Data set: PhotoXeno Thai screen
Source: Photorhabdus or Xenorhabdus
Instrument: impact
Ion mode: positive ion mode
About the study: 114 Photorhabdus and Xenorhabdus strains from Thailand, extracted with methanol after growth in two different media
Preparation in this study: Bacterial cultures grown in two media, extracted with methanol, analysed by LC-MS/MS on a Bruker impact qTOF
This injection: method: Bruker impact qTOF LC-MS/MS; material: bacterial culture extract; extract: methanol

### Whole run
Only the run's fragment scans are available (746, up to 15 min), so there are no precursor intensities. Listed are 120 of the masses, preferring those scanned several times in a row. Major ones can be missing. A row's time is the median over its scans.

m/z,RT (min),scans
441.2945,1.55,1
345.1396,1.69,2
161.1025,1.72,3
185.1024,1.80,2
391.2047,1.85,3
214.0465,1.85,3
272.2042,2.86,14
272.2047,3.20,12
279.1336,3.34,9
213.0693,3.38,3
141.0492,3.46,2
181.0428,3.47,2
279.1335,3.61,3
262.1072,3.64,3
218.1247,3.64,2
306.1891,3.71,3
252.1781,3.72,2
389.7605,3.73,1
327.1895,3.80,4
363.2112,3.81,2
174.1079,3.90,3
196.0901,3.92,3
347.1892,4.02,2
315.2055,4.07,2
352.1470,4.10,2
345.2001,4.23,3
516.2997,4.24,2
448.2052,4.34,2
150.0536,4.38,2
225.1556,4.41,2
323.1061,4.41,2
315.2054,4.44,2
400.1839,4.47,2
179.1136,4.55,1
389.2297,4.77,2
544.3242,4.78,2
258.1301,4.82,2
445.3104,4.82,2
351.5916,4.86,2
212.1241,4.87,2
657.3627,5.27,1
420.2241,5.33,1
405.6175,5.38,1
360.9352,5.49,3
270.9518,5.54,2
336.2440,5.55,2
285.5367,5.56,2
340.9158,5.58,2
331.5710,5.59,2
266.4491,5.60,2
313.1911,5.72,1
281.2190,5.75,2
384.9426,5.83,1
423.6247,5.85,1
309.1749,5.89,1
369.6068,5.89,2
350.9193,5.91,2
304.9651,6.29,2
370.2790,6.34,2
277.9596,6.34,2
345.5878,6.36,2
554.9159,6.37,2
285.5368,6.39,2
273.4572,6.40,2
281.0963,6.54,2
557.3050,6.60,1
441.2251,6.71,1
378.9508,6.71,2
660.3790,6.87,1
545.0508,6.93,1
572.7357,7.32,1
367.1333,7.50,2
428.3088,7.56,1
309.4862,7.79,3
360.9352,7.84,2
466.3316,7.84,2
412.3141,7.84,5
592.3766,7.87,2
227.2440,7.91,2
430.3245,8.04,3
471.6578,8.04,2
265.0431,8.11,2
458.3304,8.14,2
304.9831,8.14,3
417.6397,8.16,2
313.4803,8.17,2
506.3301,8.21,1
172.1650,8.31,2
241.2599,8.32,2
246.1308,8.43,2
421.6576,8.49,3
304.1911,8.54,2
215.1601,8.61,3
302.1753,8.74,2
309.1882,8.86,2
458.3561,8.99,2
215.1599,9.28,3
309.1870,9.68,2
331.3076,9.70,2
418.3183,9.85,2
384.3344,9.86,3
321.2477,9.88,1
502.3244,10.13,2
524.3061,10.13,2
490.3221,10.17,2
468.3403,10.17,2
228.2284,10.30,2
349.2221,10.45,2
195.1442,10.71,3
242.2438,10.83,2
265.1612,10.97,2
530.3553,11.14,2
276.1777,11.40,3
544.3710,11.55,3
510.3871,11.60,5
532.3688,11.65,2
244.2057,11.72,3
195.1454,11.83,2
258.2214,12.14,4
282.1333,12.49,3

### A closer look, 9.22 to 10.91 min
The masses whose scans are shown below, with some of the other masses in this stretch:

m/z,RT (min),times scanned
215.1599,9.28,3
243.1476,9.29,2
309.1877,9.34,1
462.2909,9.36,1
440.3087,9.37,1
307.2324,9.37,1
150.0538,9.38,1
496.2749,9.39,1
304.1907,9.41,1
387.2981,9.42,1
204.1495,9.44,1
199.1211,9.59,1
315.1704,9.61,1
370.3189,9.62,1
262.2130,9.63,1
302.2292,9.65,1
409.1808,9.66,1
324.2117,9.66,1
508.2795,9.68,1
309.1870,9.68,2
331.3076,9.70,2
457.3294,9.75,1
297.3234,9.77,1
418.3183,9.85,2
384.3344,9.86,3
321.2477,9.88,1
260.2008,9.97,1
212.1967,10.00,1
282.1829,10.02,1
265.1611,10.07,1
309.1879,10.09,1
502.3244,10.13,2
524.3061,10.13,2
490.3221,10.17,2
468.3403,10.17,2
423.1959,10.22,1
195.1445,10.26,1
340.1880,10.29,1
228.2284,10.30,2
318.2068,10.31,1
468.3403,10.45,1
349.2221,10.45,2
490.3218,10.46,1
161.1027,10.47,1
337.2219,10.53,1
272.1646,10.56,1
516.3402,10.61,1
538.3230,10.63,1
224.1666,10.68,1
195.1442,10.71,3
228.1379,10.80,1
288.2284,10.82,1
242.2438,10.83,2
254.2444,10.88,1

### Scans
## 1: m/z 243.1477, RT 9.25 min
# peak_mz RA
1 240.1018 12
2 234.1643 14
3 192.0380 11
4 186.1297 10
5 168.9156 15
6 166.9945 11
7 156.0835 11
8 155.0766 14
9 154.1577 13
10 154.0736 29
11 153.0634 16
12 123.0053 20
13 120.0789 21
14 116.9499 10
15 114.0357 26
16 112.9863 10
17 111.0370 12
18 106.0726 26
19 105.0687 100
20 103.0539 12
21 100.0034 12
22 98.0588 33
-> Tentative composition C15H19N2O+. Much of the strong signal is not assigned to this ion.

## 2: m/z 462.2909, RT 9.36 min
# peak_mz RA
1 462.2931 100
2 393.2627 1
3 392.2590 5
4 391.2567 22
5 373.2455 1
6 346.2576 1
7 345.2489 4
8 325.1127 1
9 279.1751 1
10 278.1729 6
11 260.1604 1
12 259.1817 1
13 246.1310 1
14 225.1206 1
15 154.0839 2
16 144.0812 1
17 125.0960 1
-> Ion C23H41N3NaO5+, likely [M+Na]+ of C23H41N3O5; structure open. (p = 0.93) Class: Peptidomimetics. Another ion of the same compound would help confirm this.

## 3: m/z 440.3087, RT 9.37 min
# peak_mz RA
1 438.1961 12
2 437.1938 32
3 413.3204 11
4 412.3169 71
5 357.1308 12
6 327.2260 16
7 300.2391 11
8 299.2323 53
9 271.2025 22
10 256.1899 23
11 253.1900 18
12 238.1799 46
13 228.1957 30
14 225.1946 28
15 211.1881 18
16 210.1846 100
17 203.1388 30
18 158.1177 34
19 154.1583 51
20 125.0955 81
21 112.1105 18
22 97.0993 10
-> Elutes with scan 2, and together they fit one molecule, C23H41N3O5, as [M+Na]+ there and [M+H]+ here. That would make the ion C23H42N3O5+.
Peak formulas, by exact mass:
412.3169 C22H42N3O4+
271.2025 C14H27N2O3+
256.1899 C14H26NO3+
253.1900 C14H25N2O2+
238.1799 C14H24NO2+
228.1957 C13H26NO2+
225.1946 C13H25N2O+
210.1846 C13H24NO+
203.1388 C9H19N2O3+
158.1177 C8H16NO2+
154.1583 C10H20N+
125.0955 C8H13O+
112.1105 C7H14N+
97.0993 C7H13+

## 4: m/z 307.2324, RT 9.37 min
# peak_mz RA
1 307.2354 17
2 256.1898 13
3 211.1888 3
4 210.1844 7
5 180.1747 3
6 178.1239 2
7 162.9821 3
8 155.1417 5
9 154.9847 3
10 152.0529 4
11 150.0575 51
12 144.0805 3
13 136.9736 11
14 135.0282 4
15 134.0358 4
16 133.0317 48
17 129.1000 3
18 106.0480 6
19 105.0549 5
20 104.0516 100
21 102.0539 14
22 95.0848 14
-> By mass alone: 106.0480 C3H8NO3+, 102.0539 C4H8NO2+.

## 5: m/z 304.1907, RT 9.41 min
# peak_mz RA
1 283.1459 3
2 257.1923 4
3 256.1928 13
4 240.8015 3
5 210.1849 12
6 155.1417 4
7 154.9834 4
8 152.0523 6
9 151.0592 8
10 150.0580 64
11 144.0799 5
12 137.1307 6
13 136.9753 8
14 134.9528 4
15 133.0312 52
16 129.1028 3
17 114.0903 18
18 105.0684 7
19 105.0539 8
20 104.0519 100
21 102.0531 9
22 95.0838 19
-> Likely 2-(decanoylamino)-4-methylsulfanylbutanoic acid, CCCCCCCCCC(=O)NC(CCSC)C(=O)O (C15H29NO3S, [M+H]+). (p = 0.85). Class: Carboxylic acids and derivatives.
Ranked candidates for C15H29NO3S [M+H]+:
2-(decanoylamino)-4-methylsulfanylbutanoic acid, CCCCCCCCCC(=O)NC(CCSC)C(=O)O, p=85%
something else, p=15%
Peak formulas, by exact mass:
210.1849 C13H24NO+
155.1417 C10H19O+ (piece *C(=O)CCCCCCCCC)
152.0523 C8H10NS+
150.0580 C5H12NO2S+ (piece *NC(CCSC)C(=O)O)
137.1307 C10H17+
133.0312 C5H9O2S+ (piece *C(CCSC)C(=O)O)
114.0903 C6H12NO+
105.0684 C8H9+
104.0519 C4H10NS+
102.0531 C4H8NO2+
95.0838 C7H11+

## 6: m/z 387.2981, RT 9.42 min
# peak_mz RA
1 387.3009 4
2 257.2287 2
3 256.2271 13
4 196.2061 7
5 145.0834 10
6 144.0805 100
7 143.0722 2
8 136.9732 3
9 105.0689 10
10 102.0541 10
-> Ion C24H39N2O2+, likely [M+H]+ of C24H38N2O2; structure open. (p = 0.71). Class: Indoles and derivatives.
Ranked candidates for C24H38N2O2 [M+H]+:
CCCCCCCC(O)CCCCCC(=O)NCCc1c[nH]c2ccccc12 (in silico), p=11%
something else, p=89%
Peak formulas, by exact mass:
387.3009 C24H39N2O2+ precursor
256.2271 C15H30NO2+
196.2061 C13H26N+
105.0689 C8H9+
102.0541 C4H8NO2+

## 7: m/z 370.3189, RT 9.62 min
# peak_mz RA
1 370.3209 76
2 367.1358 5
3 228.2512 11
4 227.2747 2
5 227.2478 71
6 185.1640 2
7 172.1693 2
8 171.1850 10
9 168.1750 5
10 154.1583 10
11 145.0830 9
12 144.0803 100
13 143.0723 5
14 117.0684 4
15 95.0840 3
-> By mass alone: 171.1850 C10H23N2+, 154.1583 C10H20N+. Candidate ion formulas, none certain: C24H40N3+, score 0.39.

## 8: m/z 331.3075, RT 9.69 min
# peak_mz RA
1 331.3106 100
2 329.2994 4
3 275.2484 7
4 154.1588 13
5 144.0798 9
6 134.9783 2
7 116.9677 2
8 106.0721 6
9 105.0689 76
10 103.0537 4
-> By mass alone: 154.1588 C10H20N+. Candidate ion formulas, none certain: C22H39N2+, score 0.39.

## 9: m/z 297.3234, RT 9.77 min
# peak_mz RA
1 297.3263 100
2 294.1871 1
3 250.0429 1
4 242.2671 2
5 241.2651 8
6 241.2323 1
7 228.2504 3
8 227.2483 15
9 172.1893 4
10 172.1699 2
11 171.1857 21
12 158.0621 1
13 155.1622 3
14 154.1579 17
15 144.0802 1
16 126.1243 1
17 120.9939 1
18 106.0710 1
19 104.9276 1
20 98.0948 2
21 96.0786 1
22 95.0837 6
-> By mass alone: 171.1857 C10H23N2+, 154.1579 C10H20N+, 98.0948 C6H12N+. Candidate ion formulas, none certain: C19H41N2+, score 0.35.

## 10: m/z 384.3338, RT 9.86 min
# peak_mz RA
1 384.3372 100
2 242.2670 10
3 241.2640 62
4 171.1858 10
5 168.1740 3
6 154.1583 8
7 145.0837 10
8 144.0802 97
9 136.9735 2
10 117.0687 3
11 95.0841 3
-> By mass alone: 171.1858 C10H23N2+, 154.1583 C10H20N+. Candidate ion formulas, none certain: C25H42N3+, score 0.48.

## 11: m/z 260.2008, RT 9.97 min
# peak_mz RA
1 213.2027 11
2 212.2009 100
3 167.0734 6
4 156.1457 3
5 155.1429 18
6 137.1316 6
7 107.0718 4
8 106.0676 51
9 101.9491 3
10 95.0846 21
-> Ion C14H30NOS+, likely [M+H]+ of C14H29NOS; structure open. (p = 0.74).
Ranked candidates for C14H29NOS [M+H]+:
N-(3-methylsulfanylpropyl)decanamide, CCCCCCCCCC(=O)NCCCSC, p=46%
something else, p=54%
Peak formulas, by exact mass:
212.2009 C13H26NO+
155.1429 C10H19O+
137.1316 C10H17+
106.0676 C4H12NS+
95.0846 C7H11+

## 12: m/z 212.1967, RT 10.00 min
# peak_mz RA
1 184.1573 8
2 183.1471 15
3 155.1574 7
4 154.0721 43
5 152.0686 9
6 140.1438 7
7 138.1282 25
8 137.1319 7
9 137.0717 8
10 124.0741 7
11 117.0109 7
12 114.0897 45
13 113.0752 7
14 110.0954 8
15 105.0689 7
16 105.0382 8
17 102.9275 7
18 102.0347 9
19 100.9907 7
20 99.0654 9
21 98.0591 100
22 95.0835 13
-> No annotation.

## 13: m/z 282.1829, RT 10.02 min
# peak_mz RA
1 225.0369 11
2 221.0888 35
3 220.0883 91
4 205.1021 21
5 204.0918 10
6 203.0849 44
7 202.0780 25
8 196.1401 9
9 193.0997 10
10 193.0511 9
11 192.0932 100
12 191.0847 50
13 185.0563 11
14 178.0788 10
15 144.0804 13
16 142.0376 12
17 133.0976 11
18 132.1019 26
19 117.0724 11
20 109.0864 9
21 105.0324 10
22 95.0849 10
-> Comes out with scan 11, and the two masses fit one molecule, C14H29NOS, as [M+H]+ there and [M+Na]+ here. The ion is then C14H29NNaOS+.

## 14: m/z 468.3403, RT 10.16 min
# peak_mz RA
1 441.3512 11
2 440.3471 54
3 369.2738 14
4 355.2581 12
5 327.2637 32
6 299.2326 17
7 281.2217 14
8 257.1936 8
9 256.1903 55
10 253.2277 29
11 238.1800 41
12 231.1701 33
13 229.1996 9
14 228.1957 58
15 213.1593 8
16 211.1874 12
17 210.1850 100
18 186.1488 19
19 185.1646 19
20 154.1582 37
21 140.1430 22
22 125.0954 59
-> Level 2: Xefoampeptide D | C25H45N3O5 | [M+H]+ | N1C(=O)CC(CCCC)OC(=O)C(C(C)(C)C)NC(=O)C(CC(C)C)NC(=O)C1CC(C)C Stereochemistry is not determined. (Organic acids and derivatives > Peptidomimetics).
Peak formulas, by exact mass:
440.3471 C24H46N3O4+
369.2738 C20H37N2O4+
299.2326 C16H31N2O3+
281.2217 C16H29N2O2+
256.1903 C14H26NO3+
253.2277 C15H29N2O+
238.1800 C14H24NO2+
231.1701 C11H23N2O3+
228.1957 C13H26NO2+
213.1593 C11H21N2O2+
210.1850 C13H24NO+
186.1488 C10H20NO2+
185.1646 C10H21N2O+
154.1582 C10H20N+
140.1430 C9H18N+
125.0954 C8H13O+

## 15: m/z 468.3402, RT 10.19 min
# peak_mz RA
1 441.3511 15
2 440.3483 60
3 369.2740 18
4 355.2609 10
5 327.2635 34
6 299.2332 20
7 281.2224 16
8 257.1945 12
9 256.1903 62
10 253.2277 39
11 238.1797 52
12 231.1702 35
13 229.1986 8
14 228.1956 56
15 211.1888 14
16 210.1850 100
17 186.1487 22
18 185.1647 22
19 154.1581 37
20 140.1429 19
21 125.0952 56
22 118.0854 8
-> Putatively Xefoampeptide D (C25H45N3O5, [M+H]+): CCCCC1CC(=O)NC(CC(C)C)C(=O)NC(CC(C)C)C(=O)NC(C(C)(C)C)C(=O)O1 Isomers are not excluded. (Organic acids and derivatives > Peptidomimetics).
Peak formulas, by exact mass:
440.3483 C24H46N3O4+
369.2740 C20H37N2O4+
299.2332 C16H31N2O3+
281.2224 C16H29N2O2+
256.1903 C14H26NO3+
253.2277 C15H29N2O+
238.1797 C14H24NO2+
231.1702 C11H23N2O3+
228.1956 C13H26NO2+
210.1850 C13H24NO+
186.1487 C10H20NO2+
185.1647 C10H21N2O+
154.1581 C10H20N+
140.1429 C9H18N+
125.0952 C8H13O+
118.0854 C5H12NO2+

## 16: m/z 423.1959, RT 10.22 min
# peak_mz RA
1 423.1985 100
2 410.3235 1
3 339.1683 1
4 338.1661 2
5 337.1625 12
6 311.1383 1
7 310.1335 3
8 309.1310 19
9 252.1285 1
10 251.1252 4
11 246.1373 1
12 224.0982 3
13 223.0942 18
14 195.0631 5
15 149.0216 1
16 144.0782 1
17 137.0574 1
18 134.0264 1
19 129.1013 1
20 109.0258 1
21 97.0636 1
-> Composition C20H32NaO8+; not identified further. (p = 0.95). Class: Carboxylic acids and derivatives.
Peak formulas, by exact mass:
423.1985 C20H32NaO8+ precursor
109.0258 C4H6NaO2+

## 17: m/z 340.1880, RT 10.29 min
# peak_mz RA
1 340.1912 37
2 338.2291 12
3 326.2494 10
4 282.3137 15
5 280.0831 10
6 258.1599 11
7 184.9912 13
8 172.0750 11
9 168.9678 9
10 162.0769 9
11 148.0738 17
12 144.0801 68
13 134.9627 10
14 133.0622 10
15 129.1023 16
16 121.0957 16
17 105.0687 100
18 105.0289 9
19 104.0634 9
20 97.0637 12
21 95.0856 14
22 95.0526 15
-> [M+Na]+ of C16H31NO3S; best candidate, uncertain: methyl (2S)-2-(decanoylamino)-4-methylsulfanylbutanoate, CCCCCCCCCC(=O)NC(CCSC)C(=O)OC. (p = 0.68). Class: Carboxylic acids and derivatives. Another ion of the same compound would help confirm this.
Peak formulas, by exact mass:
340.1912 C16H31NNaO3S+ precursor
105.0289 C5H6NaO+
95.0856 C7H11+

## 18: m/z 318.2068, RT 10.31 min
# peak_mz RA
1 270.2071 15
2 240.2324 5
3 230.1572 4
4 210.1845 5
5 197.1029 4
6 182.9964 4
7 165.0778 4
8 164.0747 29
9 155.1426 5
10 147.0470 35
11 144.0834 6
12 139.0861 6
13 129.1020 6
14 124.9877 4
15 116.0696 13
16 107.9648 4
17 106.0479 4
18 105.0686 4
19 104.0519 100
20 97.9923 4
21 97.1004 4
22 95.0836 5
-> Elutes with scan 17, and the two masses fit one molecule, C16H31NO3S, as [M+Na]+ there and [M+H]+ here. [M+H]+ of C16H31NO3S; best candidate, uncertain: methyl (2S)-2-(decanoylamino)-4-methylsulfanylbutanoate, CCCCCCCCCC(=O)NC(CCSC)C(=O)OC. (p = 0.70). Class: Carboxylic acids and derivatives.
Ranked candidates for C16H31NO3S [M+H]+:
methyl (2S)-2-(decanoylamino)-4-methylsulfanylbutanoate, CCCCCCCCCC(=O)NC(CCSC)C(=O)OC, p=70%
something else, p=30%
Peak formulas, by exact mass:
270.2071 C15H28NO3+
240.2324 C15H30NO+
210.1845 C13H24NO+
164.0747 C6H14NO2S+
155.1426 C10H19O+
147.0470 C6H11O2S+
116.0696 C5H10NO2+
106.0479 C3H8NO3+
105.0686 C8H9+
104.0519 C4H10NS+
97.1004 C7H13+
95.0836 C7H11+

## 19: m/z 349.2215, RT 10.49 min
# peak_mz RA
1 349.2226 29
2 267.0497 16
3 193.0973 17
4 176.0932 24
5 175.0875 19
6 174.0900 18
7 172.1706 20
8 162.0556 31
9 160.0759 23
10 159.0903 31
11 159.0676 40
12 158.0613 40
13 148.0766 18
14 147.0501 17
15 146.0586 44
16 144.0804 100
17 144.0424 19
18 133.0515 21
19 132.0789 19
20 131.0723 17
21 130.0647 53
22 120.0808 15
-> By mass alone: 172.1706 C10H22NO+. Candidate ion formulas, none certain: C18H29N4O3+, score 0.11.

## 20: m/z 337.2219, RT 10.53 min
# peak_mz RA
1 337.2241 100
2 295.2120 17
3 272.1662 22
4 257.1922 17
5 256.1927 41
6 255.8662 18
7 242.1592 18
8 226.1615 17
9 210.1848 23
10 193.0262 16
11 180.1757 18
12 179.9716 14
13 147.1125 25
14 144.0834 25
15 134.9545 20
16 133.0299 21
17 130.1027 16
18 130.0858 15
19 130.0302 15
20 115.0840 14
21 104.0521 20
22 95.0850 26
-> Precursor loses C2H2O to 295.2120. By mass alone: 115.0840 C5H11N2O+.

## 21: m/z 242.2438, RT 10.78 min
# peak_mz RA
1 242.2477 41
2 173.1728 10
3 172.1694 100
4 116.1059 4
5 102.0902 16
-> Ion C15H32NO+, likely [M+H]+ of C15H31NO; structure open. (p = 1.00). Class: Fatty Acyls.
Ranked candidates for C15H31NO [M+H]+:
N-pentyldecanamide, CCCCCCCCCC(=O)NCCCCC, p=12%
N-(3-methylbutyl)decanamide, CCCCCCCCCC(=O)NCCC(C)C, p=8%
CCCCCCCCCC(=O)NCC(C)CC (in silico), p=6%
8-methyl-N-pentylnonanamide, CCCCCNC(=O)CCCCCCC(C)C, p=4%
something else, p=70%
Peak formulas, by exact mass:
242.2477 C15H32NO+ precursor
172.1694 C10H22NO+
102.0902 C5H12NO+

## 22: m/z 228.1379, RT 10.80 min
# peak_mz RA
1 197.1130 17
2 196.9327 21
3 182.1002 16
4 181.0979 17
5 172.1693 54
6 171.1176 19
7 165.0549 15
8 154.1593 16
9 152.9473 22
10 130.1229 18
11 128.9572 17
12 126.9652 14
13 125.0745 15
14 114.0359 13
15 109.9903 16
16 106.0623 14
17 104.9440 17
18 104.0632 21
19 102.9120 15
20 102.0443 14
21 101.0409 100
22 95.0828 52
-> By mass alone: 154.1593 C10H20N+.

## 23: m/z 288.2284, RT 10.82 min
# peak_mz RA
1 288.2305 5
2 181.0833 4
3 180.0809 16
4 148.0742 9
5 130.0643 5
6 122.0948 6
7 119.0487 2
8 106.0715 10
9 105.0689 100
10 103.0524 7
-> Composition C19H30NO+; not identified further. (p = 1.00).
Peak formulas, by exact mass:
288.2305 C19H30NO+ precursor
148.0742 C9H10NO+
130.0643 C9H8N+
122.0948 C8H12N+
105.0689 C8H9+
103.0524 C8H7+

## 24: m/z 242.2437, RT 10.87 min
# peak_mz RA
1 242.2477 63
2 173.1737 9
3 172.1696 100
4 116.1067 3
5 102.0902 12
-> Ion C15H32NO+, likely [M+H]+ of C15H31NO; structure open. (p = 1.00). Class: Fatty Acyls.
Ranked candidates for C15H31NO [M+H]+:
N-pentyldecanamide, CCCCCCCCCC(=O)NCCCCC, p=12%
N-(3-methylbutyl)decanamide, CCCCCCCCCC(=O)NCCC(C)C, p=8%
CCCCCCCCCC(=O)NCC(C)CC (in silico), p=6%
8-methyl-N-pentylnonanamide, CCCCCNC(=O)CCCCCCC(C)C, p=4%
something else, p=70%
Peak formulas, by exact mass:
242.2477 C15H32NO+ precursor
172.1696 C10H22NO+
102.0902 C5H12NO+

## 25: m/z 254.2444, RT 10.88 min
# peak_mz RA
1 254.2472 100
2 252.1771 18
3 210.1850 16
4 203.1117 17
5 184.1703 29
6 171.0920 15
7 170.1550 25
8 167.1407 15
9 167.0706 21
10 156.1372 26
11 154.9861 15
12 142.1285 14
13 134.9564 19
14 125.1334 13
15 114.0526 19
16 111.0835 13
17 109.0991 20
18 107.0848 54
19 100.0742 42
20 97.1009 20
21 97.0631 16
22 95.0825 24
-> Candidate ion formulas, none certain: C16H32NO+, score 0.34.

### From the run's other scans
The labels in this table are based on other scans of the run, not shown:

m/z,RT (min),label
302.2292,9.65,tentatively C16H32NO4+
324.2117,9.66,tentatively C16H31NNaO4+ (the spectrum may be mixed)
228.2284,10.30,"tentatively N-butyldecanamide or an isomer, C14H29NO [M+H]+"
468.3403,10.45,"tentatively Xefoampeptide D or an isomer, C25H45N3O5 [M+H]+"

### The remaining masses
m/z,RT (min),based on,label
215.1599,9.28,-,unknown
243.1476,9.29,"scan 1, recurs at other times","tentatively C15H19N2O+ (the spectrum may be mixed) (perhaps background, or a peak's tail)"
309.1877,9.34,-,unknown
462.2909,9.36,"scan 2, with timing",probably [M+Na]+ of the molecule that gives 440.3087 (C23H41N3O5)
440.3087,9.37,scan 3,probably C23H41N3O5 [M+H]+
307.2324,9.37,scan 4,unknown
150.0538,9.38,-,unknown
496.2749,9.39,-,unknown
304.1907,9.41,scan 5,"likely 2-(decanoylamino)-4-methylsulfanylbutanoic acid, C15H29NO3S [M+H]+"
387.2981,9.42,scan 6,probably C24H38N2O2 [M+H]+
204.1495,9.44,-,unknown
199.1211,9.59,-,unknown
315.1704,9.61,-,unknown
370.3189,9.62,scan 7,unknown
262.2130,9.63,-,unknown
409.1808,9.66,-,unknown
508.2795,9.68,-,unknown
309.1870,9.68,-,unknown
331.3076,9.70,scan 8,unknown
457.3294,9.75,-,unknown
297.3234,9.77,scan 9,unknown
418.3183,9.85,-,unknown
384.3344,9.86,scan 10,unknown
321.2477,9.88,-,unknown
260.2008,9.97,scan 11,probably C14H29NOS [M+H]+
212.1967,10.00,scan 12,unknown
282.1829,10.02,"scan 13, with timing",probably [M+Na]+ of the molecule that gives 260.2008 (C14H29NOS)
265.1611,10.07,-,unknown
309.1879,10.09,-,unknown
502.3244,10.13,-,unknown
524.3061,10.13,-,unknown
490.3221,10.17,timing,probably [M+Na]+ of the molecule that gives 468.3403 (putatively Xefoampeptide D or an isomer)
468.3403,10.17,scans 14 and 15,"putatively Xefoampeptide D or an isomer, C25H45N3O5 [M+H]+"
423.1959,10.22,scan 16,C20H32NaO8+
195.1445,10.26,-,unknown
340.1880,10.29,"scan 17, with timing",probably [M+Na]+ of the molecule that gives 318.2068 (C16H31NO3S)
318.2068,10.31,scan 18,"tentatively methyl (2S)-2-(decanoylamino)-4-methylsulfanylbutanoate, C16H31NO3S [M+H]+"
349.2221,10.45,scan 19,unknown
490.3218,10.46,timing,probably [M+Na]+ of the molecule that gives 468.3403 (tentatively Xefoampeptide D or an isomer)
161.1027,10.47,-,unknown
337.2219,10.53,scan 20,unknown
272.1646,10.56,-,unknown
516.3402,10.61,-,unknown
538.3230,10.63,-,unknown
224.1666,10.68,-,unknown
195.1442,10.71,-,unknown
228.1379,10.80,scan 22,unknown
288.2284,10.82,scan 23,C19H30NO+
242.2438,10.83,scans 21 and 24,probably C15H31NO [M+H]+
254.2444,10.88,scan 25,unknown

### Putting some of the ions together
- At 9.37 min, 2 masses probably come from one molecule, C23H41N3O5: 440.3087 [M+H]+ and 462.2909 [M+Na]+.
- At 9.97 min, 2 masses probably come from one molecule, C14H29NOS: 260.2008 [M+H]+ and 282.1829 [M+Na]+.
- At 10.17 min, 2 masses probably come from one molecule, putatively Xefoampeptide D or an isomer (C25H45N3O5): 468.3403 [M+H]+ and 490.3221 [M+Na]+.
- At 10.31 min, 2 masses probably come from one molecule, tentatively methyl (2S)-2-(decanoylamino)-4-methylsulfanylbutanoate (C16H31NO3S): 318.2068 [M+H]+ and 340.1880 [M+Na]+.
- At 10.45 min, 2 masses probably come from one molecule, tentatively Xefoampeptide D or an isomer (C25H45N3O5): 468.3403 [M+H]+ and 490.3218 [M+Na]+.